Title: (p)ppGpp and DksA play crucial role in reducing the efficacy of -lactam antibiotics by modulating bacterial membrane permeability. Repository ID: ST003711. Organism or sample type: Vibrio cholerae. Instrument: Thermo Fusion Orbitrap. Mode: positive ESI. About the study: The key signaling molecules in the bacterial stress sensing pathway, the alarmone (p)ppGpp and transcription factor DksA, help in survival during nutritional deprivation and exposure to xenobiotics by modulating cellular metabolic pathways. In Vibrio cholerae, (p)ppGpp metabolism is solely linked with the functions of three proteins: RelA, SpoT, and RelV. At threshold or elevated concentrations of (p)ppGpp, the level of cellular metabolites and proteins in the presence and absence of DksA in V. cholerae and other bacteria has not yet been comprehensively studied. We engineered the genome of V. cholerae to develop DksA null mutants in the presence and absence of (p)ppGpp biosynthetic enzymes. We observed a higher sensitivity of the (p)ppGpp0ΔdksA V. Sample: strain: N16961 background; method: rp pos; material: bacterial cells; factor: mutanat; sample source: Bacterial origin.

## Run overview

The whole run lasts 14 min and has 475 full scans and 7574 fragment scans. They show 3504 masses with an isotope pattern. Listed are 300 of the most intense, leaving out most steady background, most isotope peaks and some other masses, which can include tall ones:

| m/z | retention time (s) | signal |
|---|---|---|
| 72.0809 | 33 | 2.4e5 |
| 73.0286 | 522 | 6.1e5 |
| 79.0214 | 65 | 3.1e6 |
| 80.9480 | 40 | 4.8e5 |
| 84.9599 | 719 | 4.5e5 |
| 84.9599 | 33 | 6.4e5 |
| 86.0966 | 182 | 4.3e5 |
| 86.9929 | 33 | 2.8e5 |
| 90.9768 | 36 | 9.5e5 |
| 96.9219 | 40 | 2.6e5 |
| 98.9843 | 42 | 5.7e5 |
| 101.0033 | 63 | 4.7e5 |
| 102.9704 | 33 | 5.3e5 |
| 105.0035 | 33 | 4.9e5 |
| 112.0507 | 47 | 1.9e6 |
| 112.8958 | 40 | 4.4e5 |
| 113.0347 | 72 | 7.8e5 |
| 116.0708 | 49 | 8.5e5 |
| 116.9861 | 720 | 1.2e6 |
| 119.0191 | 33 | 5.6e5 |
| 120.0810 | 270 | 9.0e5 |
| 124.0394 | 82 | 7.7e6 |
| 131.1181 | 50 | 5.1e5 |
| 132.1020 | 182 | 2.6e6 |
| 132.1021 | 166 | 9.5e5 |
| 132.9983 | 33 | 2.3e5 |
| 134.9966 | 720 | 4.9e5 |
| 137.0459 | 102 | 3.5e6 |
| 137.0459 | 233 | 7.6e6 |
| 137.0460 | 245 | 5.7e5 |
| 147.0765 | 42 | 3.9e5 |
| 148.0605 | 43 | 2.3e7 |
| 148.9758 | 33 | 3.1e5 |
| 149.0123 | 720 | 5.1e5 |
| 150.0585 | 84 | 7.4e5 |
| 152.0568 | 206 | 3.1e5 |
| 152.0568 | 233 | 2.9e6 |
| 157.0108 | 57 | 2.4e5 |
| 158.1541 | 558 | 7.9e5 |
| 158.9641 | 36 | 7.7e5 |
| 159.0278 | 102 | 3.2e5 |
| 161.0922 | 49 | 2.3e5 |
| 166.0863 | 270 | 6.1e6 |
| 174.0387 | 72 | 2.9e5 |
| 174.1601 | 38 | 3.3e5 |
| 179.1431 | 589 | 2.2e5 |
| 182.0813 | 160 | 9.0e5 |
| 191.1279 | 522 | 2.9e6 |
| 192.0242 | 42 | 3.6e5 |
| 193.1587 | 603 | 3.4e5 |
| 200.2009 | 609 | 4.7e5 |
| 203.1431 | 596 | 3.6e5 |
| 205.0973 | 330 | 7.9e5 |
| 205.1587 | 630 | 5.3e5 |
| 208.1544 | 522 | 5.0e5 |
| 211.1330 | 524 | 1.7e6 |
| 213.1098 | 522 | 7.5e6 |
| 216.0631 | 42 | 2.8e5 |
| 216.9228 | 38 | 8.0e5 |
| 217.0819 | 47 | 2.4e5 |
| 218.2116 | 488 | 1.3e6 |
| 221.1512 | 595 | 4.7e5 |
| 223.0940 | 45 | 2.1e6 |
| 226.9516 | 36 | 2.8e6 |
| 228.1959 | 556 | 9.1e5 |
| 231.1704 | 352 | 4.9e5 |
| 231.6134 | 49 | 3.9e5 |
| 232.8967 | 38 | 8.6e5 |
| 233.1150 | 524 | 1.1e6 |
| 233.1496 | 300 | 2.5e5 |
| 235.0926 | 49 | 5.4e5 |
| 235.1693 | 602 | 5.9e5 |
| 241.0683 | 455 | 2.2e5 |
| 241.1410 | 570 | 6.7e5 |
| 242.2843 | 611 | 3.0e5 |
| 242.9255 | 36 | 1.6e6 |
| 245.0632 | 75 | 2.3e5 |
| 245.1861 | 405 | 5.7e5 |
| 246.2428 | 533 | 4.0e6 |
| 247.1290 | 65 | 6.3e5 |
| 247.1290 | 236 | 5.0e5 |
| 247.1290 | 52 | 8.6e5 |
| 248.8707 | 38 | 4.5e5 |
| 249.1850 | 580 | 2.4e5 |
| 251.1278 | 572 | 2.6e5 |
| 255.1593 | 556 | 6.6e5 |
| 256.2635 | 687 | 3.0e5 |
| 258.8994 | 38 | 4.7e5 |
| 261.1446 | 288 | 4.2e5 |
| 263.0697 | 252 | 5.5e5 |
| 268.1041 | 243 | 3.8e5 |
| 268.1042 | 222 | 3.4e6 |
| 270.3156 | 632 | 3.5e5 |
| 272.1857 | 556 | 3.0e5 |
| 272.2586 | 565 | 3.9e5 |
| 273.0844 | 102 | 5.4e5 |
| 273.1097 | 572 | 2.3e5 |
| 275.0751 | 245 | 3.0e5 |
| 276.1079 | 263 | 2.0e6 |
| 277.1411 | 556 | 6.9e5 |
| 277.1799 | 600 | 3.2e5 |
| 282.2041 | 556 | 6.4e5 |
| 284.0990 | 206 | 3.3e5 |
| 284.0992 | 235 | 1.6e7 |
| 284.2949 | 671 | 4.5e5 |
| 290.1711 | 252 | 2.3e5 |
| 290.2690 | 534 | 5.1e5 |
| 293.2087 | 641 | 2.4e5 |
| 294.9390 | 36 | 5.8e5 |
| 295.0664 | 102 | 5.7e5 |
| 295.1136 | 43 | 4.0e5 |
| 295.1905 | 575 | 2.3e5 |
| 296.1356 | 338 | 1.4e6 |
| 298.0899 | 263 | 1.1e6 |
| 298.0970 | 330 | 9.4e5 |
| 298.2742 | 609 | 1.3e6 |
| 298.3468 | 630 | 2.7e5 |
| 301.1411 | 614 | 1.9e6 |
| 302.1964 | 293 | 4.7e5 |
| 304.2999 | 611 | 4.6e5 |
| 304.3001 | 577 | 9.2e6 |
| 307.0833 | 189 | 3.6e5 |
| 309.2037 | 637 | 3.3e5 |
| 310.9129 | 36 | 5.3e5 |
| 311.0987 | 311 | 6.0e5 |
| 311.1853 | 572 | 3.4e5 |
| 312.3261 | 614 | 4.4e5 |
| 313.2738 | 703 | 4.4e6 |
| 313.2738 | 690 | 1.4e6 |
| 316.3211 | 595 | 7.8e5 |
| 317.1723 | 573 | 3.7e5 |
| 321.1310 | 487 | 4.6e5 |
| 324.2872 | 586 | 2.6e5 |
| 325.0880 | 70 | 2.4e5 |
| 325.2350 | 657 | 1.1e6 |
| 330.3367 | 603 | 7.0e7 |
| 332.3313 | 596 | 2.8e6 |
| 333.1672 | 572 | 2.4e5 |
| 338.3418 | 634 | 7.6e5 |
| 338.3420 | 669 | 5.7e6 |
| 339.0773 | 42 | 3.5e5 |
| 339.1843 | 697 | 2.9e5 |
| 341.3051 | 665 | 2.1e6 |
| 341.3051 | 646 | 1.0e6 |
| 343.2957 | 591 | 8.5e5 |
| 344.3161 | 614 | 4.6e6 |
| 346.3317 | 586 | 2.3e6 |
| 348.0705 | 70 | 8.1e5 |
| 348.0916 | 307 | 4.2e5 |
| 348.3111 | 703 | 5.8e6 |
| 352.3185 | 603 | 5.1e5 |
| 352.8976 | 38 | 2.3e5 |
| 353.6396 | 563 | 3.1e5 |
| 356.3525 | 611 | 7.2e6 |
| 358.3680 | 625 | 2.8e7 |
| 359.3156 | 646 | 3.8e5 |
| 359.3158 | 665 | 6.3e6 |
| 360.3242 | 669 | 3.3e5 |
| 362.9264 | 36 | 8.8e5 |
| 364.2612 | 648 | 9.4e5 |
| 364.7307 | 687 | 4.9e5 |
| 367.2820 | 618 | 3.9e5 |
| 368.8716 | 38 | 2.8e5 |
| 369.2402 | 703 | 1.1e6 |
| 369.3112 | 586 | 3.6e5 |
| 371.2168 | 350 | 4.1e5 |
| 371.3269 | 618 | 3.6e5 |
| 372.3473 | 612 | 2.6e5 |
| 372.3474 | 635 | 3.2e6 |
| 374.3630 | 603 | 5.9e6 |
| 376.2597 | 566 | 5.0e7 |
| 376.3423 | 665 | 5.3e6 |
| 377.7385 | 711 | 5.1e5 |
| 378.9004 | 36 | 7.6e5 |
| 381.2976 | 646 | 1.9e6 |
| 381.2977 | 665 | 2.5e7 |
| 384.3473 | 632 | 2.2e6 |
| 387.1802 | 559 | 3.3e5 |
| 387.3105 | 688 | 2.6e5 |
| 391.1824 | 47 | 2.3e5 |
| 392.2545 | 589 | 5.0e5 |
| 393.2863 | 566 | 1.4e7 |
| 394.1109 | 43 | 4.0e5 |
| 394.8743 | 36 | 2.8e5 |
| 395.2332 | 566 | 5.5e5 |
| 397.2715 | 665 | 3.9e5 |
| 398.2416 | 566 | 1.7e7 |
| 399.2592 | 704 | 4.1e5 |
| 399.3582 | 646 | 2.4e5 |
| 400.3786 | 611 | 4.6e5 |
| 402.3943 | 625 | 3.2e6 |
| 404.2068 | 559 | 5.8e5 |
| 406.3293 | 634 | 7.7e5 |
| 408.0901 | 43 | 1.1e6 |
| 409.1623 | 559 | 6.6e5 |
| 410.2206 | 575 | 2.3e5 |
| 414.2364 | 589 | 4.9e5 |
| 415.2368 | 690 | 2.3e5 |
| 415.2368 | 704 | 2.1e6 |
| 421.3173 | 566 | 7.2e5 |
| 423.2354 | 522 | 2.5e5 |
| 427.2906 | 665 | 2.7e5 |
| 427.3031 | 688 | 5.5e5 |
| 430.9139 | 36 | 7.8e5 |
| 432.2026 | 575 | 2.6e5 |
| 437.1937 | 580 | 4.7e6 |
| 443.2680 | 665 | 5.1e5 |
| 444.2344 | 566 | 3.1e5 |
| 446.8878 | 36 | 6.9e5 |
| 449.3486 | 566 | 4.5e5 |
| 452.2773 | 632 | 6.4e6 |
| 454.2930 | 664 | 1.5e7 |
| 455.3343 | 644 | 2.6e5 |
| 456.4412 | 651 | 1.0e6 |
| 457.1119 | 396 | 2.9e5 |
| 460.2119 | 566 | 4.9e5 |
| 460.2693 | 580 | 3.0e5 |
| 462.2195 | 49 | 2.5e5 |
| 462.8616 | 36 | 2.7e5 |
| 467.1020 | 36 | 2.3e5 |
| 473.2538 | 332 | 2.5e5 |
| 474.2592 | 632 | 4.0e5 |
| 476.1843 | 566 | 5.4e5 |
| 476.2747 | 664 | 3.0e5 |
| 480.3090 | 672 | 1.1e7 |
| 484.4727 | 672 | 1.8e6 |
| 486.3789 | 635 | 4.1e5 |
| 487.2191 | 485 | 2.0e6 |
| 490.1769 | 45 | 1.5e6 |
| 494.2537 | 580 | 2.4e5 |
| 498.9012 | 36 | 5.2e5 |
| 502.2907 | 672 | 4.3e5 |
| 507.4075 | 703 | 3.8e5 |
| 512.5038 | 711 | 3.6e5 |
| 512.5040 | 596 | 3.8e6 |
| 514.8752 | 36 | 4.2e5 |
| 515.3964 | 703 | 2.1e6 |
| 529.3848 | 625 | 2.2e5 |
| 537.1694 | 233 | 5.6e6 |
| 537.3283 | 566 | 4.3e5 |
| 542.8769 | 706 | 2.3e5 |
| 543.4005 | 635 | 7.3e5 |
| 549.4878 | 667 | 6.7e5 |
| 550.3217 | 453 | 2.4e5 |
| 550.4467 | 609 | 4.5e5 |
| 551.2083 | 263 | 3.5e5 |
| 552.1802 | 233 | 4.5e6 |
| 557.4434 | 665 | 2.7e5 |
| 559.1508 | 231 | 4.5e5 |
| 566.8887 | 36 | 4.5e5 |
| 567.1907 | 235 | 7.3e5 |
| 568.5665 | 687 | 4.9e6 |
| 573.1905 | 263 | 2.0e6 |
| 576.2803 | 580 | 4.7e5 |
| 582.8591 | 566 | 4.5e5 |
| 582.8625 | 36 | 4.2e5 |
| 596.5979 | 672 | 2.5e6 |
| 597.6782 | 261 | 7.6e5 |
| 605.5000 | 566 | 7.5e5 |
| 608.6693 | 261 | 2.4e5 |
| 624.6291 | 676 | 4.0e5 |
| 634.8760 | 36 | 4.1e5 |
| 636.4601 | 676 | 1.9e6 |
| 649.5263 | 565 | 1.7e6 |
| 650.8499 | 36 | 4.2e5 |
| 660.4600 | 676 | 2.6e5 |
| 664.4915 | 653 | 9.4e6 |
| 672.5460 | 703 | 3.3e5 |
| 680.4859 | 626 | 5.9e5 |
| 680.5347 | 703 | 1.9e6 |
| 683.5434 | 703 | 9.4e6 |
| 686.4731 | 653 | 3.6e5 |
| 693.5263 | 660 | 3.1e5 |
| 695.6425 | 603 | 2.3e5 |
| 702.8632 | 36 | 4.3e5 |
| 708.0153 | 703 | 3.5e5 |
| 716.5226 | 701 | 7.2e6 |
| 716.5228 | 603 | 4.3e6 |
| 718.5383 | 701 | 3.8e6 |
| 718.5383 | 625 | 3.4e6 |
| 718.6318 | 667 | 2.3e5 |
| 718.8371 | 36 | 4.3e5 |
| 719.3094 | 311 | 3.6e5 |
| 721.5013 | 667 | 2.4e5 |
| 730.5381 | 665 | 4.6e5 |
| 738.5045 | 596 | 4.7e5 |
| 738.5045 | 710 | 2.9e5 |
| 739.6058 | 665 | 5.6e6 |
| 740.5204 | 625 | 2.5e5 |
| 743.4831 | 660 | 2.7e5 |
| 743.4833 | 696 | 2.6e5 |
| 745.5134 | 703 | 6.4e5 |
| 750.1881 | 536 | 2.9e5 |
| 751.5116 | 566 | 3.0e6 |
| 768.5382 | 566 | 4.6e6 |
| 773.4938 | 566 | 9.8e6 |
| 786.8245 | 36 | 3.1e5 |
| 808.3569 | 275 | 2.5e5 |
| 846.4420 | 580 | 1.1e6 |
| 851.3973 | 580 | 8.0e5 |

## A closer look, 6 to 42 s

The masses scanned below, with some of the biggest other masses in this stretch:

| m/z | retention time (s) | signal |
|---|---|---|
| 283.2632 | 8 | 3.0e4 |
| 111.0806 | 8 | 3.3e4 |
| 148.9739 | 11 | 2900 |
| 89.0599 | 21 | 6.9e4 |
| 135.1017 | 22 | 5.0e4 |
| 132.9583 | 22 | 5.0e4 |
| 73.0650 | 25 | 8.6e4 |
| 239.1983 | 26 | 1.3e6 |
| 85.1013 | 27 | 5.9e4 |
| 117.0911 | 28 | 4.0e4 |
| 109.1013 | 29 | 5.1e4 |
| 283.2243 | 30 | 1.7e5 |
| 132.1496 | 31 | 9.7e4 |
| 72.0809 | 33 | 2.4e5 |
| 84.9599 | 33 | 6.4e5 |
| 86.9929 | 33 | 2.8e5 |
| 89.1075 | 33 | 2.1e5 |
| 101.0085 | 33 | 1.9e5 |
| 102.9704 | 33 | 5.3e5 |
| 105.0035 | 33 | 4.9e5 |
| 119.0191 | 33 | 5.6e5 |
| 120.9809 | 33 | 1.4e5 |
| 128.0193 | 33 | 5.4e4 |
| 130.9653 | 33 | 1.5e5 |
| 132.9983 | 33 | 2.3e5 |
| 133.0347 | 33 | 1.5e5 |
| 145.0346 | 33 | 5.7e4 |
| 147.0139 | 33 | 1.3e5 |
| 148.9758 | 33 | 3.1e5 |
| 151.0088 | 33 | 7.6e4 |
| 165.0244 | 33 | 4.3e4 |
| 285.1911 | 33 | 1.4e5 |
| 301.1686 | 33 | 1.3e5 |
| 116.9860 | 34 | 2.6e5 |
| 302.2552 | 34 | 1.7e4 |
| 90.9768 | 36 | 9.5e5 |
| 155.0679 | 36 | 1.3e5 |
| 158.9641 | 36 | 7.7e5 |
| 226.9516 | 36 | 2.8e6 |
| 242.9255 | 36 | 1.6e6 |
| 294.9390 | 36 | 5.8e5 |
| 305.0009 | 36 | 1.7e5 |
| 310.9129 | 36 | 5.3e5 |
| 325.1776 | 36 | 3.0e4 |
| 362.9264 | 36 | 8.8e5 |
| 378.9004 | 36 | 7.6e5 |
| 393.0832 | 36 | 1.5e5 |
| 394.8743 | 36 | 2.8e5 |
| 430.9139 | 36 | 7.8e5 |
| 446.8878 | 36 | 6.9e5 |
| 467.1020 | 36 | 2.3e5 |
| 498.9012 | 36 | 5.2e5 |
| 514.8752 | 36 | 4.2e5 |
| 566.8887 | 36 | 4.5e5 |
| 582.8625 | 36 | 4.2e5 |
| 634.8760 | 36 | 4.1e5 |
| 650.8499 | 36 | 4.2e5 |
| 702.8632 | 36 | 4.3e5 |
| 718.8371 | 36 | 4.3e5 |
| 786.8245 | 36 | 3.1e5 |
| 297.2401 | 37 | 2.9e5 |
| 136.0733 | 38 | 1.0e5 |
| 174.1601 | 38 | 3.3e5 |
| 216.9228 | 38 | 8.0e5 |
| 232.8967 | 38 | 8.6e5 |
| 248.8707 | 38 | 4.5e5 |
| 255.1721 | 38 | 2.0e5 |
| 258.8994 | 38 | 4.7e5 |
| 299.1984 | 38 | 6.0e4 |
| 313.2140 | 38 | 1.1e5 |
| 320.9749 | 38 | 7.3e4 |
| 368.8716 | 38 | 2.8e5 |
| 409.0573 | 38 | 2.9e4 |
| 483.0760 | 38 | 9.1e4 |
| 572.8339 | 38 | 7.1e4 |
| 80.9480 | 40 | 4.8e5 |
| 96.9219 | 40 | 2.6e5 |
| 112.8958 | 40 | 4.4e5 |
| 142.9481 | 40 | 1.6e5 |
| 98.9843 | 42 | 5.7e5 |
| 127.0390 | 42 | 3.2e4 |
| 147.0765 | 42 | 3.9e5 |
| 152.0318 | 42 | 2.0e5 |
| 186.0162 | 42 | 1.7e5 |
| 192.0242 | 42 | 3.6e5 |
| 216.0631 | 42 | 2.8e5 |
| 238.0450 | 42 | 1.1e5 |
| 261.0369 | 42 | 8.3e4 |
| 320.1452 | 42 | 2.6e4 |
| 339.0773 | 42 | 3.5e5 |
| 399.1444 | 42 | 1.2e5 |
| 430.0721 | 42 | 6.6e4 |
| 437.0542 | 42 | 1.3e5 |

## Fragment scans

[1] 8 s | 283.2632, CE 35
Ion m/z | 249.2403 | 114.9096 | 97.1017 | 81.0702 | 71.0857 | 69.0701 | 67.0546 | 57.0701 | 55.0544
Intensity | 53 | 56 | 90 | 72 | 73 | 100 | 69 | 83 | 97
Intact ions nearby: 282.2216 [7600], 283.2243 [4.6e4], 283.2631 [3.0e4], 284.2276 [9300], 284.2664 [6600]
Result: C18H35O2+; most likely C18H34O2 as [M+H]+. No structure assigned. Class: Fatty Acyls.
Peaks: 55.0544 C4H7+; 57.0701 C4H9+; 67.0546 C5H7+; 69.0701 C5H9+; 71.0857 C5H11+; 81.0702 C6H9+; 97.1017 C7H13+

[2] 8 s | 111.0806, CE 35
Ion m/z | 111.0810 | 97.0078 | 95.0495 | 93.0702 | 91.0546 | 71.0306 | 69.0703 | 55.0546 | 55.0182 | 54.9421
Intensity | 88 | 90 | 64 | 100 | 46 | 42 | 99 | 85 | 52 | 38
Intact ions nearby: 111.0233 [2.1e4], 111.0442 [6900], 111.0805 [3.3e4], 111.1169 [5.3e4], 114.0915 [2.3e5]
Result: C7H11O+; most likely C7H10O as [M+H]+. No structure assigned. The spectrum may be mixed.
Peaks: 55.0182 C3H3O+; 55.0546 C4H7+; 69.0703 C5H9+; 93.0702 C7H9+; 95.0495 C6H7O+; 111.0810 precursor

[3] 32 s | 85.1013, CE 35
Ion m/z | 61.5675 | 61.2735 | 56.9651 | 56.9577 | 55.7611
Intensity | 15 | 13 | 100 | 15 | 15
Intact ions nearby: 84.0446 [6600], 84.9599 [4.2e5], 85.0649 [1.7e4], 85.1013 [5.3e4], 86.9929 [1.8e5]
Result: Ion formula probably C6H13+. This scan alone may not settle the call. Much of the strong signal is not assigned to this ion. The spectrum may be mixed.

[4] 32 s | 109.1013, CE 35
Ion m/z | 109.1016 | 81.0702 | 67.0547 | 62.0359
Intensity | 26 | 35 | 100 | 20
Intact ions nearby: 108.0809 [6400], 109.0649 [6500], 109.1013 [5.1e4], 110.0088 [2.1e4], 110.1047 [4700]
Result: Ion formula C8H13+; adduct and structure open. Possibly formed in the source.
Peaks: 67.0547 C5H7+; 81.0702 C6H9+; 109.1016 precursor

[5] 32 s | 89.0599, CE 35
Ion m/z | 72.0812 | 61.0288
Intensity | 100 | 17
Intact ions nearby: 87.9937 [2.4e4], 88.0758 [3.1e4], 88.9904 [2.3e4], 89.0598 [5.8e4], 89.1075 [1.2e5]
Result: C4H9O2+; most likely C4H8O2 as [M+H]+. No structure assigned. Much of the strong signal is not assigned to this ion. The spectrum may be mixed.

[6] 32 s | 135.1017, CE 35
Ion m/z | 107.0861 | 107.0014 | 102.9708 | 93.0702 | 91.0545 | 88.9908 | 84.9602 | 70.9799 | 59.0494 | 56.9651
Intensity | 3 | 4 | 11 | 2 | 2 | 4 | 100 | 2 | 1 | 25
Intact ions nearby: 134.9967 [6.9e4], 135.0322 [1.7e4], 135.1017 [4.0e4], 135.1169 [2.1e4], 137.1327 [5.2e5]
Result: Ion formula probably C6H15O3+. Much of the strong signal is not assigned to this ion. The spectrum may be mixed.

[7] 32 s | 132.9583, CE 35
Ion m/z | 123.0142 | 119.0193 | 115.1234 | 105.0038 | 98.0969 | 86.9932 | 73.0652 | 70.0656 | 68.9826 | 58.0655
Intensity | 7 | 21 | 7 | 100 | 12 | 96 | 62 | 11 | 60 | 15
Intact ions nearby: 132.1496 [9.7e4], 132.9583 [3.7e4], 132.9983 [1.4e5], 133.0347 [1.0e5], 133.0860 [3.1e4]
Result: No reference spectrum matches. No confident formula. The spectrum may be mixed.

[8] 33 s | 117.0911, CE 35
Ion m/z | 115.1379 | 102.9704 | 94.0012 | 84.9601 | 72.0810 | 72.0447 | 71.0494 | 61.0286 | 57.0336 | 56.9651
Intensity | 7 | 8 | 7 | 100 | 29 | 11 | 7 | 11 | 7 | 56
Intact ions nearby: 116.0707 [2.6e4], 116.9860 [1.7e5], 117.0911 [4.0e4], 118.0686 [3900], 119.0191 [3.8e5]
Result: C6H13O2+; most likely C6H12O2 as [M+H]+. No structure assigned. Much of the strong signal is not assigned to this ion. The spectrum may be mixed.

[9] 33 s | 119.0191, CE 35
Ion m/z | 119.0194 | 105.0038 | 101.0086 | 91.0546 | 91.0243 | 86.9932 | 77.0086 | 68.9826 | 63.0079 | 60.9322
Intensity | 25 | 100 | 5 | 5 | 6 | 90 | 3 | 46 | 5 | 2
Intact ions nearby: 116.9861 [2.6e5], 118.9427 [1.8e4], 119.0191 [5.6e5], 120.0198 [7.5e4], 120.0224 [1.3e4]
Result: Reads as magnesium adduct ion (MgC2H7O4+).

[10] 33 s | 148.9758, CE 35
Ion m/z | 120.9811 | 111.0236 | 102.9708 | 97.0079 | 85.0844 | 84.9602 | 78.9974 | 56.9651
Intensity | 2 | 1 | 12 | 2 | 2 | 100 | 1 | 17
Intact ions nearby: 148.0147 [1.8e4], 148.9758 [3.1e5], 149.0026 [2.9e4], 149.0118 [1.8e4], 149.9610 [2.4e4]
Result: Reads as inorganic or metal-containing ion.

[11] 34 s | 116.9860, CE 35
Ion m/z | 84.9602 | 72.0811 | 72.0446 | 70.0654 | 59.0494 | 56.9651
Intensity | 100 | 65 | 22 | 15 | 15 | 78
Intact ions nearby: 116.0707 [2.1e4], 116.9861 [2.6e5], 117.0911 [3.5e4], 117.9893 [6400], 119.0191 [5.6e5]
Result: Reads as calcium adduct ion (CaC2H5O3+).

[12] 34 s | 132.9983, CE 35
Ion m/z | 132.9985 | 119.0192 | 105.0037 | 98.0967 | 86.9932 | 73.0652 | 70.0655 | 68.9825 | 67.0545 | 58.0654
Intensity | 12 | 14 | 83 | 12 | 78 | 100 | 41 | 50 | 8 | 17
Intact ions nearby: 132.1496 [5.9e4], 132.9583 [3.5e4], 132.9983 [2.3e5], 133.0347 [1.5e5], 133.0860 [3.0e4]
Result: Reads as magnesium adduct ion (MgC2H5O5+). The spectrum may be mixed.

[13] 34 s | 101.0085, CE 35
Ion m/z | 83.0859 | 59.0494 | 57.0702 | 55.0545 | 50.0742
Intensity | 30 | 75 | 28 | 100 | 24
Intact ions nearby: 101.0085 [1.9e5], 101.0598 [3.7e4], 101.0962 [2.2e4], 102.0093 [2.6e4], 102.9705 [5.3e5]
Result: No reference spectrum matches. No confident formula.

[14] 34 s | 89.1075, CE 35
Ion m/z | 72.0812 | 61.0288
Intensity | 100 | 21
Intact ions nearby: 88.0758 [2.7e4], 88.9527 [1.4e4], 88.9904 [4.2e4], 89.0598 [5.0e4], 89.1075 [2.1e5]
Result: [M+H]+ of C4H12N2: Putrescine, NCCCCN.
Peaks: 72.0812 C4H10N+
Chance of each structure for C4H12N2 [M+H]+: 0.93 Putrescine, NCCCCN; 0.07 none of these

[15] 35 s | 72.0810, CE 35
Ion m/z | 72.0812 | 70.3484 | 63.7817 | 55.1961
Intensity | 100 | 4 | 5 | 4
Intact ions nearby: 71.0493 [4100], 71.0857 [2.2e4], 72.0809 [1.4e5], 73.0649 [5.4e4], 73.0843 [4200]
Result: Appears at about the same time as scan 14, and the two masses fit one molecule, C4H12N2, as [M+H]+ there and [M+H-NH3]+ here. So this ion is probably C4H10N+.

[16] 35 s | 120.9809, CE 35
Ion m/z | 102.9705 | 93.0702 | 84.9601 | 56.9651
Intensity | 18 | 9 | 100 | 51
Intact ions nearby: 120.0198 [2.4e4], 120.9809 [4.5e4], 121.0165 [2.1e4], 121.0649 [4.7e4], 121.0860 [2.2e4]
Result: Reads as inorganic or metal-containing ion. The spectrum may be mixed.

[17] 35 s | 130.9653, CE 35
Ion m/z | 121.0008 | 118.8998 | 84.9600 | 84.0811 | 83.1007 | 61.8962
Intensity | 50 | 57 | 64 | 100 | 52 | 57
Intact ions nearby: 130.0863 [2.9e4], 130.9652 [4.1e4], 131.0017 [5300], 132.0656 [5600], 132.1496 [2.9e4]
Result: Reads as inorganic or metal-containing ion. This scan alone may not settle the call.

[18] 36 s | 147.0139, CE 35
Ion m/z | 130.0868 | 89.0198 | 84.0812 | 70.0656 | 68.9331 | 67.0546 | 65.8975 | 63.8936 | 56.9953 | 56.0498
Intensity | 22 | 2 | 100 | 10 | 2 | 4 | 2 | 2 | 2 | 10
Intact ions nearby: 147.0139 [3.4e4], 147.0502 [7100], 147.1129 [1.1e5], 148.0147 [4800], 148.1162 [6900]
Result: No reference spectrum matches. No confident formula. The spectrum may be mixed.

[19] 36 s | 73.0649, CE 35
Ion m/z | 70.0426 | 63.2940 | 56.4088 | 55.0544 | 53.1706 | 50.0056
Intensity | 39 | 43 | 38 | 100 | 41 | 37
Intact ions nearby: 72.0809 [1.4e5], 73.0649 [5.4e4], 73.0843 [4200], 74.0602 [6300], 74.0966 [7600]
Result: Ion formula C4H9O+; adduct and structure open.

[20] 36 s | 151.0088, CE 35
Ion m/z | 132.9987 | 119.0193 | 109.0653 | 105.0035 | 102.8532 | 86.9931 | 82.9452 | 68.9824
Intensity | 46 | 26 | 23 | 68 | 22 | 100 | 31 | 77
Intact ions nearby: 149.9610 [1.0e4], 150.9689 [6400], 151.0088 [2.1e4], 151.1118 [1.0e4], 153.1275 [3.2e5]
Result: Reads as magnesium adduct ion (MgC2H7O6+). The spectrum may be mixed.

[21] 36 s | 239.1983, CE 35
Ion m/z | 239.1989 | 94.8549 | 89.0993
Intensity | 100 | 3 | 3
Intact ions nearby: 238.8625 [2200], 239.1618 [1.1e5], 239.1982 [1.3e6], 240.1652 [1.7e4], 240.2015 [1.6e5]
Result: Ion formula probably C13H28NaO2+. This ion alone may not settle the call.

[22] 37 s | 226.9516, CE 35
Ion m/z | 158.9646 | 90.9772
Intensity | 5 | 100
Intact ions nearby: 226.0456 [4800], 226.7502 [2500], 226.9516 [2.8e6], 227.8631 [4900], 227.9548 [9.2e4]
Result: Reads as salt cluster ion.

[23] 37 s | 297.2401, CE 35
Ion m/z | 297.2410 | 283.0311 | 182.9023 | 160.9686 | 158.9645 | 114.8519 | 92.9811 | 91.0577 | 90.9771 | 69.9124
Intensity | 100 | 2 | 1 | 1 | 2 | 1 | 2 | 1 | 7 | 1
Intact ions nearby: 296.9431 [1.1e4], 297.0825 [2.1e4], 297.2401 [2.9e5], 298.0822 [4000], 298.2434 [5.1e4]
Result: Ion formula C16H34NaO3+; adduct and structure open. This ion alone may not settle the call.

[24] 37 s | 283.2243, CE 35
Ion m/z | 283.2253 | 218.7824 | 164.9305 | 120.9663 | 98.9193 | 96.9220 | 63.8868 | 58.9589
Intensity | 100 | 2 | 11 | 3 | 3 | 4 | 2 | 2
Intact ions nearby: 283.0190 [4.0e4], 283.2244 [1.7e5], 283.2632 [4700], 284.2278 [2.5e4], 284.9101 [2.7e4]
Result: Ion formula C15H32NaO3+; adduct and structure open. This ion alone may not settle the call.

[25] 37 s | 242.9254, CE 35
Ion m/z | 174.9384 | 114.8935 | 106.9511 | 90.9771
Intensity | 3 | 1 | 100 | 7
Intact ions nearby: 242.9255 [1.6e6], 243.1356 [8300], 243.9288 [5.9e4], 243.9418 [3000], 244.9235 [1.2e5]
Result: Reads as inorganic or metal-containing ion.

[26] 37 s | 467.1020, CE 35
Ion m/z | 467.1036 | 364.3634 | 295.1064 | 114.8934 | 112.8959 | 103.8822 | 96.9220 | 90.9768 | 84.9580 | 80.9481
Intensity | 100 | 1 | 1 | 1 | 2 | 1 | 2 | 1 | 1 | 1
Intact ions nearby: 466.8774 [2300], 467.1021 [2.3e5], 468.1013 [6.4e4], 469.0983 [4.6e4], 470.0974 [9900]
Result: Reads as inorganic or metal-containing ion.

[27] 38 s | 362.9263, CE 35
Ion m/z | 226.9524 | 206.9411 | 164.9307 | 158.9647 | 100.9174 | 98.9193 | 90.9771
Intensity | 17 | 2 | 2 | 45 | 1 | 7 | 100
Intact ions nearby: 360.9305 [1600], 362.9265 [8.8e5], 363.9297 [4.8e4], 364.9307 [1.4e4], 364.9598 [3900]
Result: Reads as salt cluster ion.

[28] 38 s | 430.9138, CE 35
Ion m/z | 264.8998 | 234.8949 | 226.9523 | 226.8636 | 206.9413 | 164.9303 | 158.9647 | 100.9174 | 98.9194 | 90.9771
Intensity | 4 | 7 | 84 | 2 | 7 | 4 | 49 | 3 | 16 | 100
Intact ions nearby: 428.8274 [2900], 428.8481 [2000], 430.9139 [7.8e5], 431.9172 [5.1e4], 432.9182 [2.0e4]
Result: Reads as salt cluster ion.

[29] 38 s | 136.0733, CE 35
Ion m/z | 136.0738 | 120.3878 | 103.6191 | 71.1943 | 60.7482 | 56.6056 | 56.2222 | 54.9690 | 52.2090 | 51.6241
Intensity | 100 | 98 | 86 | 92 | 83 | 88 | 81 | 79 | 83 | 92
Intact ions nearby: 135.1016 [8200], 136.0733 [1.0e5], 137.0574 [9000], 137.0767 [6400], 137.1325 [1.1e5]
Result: Ion formula C6H11NNaO+; adduct and structure open. This ion alone may not settle the call. Much of the strong signal is not assigned to this ion.

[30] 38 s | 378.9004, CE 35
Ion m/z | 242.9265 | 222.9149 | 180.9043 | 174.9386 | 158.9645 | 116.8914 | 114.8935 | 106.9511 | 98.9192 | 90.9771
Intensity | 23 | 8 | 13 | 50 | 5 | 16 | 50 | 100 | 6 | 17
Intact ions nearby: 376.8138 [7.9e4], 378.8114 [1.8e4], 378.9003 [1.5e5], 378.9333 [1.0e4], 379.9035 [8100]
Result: Reads as inorganic or metal-containing ion.

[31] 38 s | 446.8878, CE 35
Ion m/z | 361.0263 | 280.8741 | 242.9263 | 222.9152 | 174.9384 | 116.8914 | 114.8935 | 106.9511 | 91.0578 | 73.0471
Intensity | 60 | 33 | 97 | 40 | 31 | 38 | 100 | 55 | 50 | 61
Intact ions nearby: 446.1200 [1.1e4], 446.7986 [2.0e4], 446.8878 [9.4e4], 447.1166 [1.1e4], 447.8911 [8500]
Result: Reads as inorganic or metal-containing ion.

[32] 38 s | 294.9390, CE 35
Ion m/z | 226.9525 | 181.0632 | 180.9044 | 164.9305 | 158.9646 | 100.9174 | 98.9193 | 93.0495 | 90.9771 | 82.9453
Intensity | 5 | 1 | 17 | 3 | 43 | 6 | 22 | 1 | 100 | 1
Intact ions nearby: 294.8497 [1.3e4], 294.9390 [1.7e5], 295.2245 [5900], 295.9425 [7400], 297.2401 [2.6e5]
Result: Reads as salt cluster ion.

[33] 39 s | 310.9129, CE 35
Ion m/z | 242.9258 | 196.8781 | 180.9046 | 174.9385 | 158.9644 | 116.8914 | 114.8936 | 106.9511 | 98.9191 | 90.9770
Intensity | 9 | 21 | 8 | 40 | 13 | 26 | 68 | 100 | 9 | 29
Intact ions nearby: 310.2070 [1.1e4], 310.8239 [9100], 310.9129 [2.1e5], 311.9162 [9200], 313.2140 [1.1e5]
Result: Reads as inorganic or metal-containing ion.

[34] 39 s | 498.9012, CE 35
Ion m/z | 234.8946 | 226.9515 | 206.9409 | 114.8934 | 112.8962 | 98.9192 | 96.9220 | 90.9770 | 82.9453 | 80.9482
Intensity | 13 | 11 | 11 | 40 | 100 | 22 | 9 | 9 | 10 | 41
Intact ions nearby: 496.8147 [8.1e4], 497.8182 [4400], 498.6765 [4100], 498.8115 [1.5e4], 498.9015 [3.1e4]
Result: Reads as salt cluster ion.

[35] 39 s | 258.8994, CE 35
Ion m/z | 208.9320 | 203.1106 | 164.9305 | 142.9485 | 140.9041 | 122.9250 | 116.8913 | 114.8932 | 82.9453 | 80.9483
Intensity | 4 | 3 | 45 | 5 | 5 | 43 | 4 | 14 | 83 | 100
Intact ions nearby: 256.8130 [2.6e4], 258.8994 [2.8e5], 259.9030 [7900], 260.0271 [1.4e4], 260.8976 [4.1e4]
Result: Reads as inorganic or metal-containing ion.

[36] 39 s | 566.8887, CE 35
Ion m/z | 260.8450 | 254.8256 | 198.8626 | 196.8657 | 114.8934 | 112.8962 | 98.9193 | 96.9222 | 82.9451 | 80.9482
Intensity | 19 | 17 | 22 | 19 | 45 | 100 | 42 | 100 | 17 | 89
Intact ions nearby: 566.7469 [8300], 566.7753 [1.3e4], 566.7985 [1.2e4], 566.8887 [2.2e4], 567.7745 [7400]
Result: Reads as salt cluster ion. The spectrum may be mixed.

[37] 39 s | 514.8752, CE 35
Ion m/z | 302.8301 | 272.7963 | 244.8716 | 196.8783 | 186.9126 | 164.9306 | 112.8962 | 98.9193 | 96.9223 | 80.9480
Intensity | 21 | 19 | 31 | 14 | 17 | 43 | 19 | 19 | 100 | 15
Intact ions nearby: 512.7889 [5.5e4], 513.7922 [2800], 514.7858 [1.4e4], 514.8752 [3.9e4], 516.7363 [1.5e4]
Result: Reads as inorganic or metal-containing ion.

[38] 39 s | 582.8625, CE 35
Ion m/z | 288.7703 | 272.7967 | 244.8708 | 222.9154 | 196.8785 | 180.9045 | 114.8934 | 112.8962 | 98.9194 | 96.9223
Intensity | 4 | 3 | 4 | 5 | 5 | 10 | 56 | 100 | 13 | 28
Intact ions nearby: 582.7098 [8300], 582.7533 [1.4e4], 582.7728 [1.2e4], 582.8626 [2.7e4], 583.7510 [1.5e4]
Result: Reads as inorganic or metal-containing ion. The spectrum may be mixed.

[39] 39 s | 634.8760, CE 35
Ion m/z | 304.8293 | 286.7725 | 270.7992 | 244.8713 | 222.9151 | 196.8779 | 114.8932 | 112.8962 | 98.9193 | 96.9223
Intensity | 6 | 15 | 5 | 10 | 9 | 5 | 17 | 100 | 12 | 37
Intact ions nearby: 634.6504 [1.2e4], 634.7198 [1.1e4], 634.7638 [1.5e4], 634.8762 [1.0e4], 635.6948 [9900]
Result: Reads as salt cluster ion. The spectrum may be mixed.

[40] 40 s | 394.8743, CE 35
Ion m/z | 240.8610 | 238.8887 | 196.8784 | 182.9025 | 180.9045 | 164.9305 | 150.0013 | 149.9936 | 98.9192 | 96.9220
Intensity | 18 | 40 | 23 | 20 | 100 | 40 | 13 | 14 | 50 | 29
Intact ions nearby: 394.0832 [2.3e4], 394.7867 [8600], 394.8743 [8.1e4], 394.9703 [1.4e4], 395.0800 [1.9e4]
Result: Reads as inorganic or metal-containing ion.

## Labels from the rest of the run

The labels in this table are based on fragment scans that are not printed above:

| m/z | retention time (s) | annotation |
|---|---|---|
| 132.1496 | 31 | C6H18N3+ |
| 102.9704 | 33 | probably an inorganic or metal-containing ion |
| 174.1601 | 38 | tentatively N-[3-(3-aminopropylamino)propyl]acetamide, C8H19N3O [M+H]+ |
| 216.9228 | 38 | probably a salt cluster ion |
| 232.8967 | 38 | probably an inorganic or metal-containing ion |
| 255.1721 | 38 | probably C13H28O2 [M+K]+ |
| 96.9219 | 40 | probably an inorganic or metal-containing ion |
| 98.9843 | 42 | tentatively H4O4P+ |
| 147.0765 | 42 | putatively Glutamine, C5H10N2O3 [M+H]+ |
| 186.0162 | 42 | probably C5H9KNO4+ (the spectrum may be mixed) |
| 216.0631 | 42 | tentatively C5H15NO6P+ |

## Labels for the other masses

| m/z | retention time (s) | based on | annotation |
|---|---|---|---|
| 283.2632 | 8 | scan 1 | probably C18H34O2 [M+H]+ |
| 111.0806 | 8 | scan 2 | probably C7H10O [M+H]+ (the spectrum may be mixed) |
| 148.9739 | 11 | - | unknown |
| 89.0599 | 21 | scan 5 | probably C4H8O2 [M+H]+ (the spectrum may be mixed) |
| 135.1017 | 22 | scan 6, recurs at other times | tentatively C6H15O3+ (the spectrum may be mixed) (perhaps background, or a peak's tail) |
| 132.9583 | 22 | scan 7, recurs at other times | unknown (perhaps background, or a peak's tail) |
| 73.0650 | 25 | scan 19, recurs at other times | probably C4H9O+ (perhaps background, or a peak's tail) |
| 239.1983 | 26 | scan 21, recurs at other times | tentatively C13H28NaO2+ (perhaps background, or a peak's tail) |
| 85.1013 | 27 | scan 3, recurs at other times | tentatively C6H13+ (the spectrum may be mixed) (perhaps background, or a peak's tail) |
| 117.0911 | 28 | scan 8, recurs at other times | probably C6H12O2 [M+H]+ (the spectrum may be mixed) (perhaps background, or a peak's tail) |
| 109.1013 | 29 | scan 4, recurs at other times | C8H13+ (perhaps background, or a peak's tail) |
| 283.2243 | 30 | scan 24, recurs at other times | probably C15H32NaO3+ (perhaps background, or a peak's tail) |
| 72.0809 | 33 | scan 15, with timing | probably [M+H-NH3]+ of the molecule that gives 89.1075 (Putrescine) |
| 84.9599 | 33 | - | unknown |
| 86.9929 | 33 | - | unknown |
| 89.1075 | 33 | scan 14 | Putrescine, C4H12N2 [M+H]+ |
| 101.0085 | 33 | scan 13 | unknown |
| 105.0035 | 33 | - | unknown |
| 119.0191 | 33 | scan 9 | probably a magnesium adduct ion |
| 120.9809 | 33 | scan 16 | probably an inorganic or metal-containing ion |
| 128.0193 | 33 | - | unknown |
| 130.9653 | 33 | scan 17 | probably an inorganic or metal-containing ion |
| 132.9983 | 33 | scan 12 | probably a magnesium adduct ion |
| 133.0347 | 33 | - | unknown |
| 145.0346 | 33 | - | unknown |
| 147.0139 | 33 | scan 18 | unknown |
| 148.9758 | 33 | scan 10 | probably an inorganic or metal-containing ion |
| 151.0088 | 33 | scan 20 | probably a magnesium adduct ion |
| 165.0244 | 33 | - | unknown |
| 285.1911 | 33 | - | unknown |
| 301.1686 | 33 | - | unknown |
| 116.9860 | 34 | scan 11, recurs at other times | probably a calcium adduct ion (perhaps background, or a peak's tail) |
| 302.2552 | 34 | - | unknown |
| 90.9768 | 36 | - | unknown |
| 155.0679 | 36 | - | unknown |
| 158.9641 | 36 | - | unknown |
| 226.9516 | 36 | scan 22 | probably a salt cluster ion |
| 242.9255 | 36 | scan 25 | probably an inorganic or metal-containing ion |
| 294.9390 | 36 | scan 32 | probably a salt cluster ion |
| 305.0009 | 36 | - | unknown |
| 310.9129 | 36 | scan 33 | probably an inorganic or metal-containing ion |
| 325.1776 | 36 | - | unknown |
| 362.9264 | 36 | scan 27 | probably a salt cluster ion |
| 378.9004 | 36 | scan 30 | probably an inorganic or metal-containing ion |
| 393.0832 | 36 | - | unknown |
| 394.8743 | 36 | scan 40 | probably an inorganic or metal-containing ion |
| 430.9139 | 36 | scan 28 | probably a salt cluster ion |
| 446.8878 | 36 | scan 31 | probably an inorganic or metal-containing ion |
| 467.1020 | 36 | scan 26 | probably an inorganic or metal-containing ion |
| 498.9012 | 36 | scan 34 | probably a salt cluster ion |
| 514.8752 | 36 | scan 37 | probably an inorganic or metal-containing ion |
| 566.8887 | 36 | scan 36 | probably a salt cluster ion |
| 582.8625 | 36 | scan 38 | probably an inorganic or metal-containing ion |
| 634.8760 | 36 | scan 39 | probably a salt cluster ion |
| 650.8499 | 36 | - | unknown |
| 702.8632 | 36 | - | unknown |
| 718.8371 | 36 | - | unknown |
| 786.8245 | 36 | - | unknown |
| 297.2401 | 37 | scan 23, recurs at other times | probably C16H34NaO3+ (perhaps background, or a peak's tail) |
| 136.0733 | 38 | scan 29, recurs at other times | probably C6H11NNaO+ (the spectrum may be mixed) (perhaps background, or a peak's tail) |
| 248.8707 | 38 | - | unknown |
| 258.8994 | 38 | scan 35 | probably an inorganic or metal-containing ion |
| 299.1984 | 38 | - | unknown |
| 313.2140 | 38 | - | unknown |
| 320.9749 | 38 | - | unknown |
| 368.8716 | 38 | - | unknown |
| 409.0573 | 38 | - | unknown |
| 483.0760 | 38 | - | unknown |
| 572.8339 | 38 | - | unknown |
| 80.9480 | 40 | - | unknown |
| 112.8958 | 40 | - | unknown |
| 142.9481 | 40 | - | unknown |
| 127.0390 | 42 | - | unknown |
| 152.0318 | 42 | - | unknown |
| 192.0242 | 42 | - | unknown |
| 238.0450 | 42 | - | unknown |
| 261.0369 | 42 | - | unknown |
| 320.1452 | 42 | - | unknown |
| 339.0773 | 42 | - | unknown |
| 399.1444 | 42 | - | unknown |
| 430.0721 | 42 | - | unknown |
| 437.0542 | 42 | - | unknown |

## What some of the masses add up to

- At 33 s, 2 masses probably come from one molecule, Putrescine (C4H12N2): 89.1075 [M+H]+ and 72.0809 [M+H-NH3]+.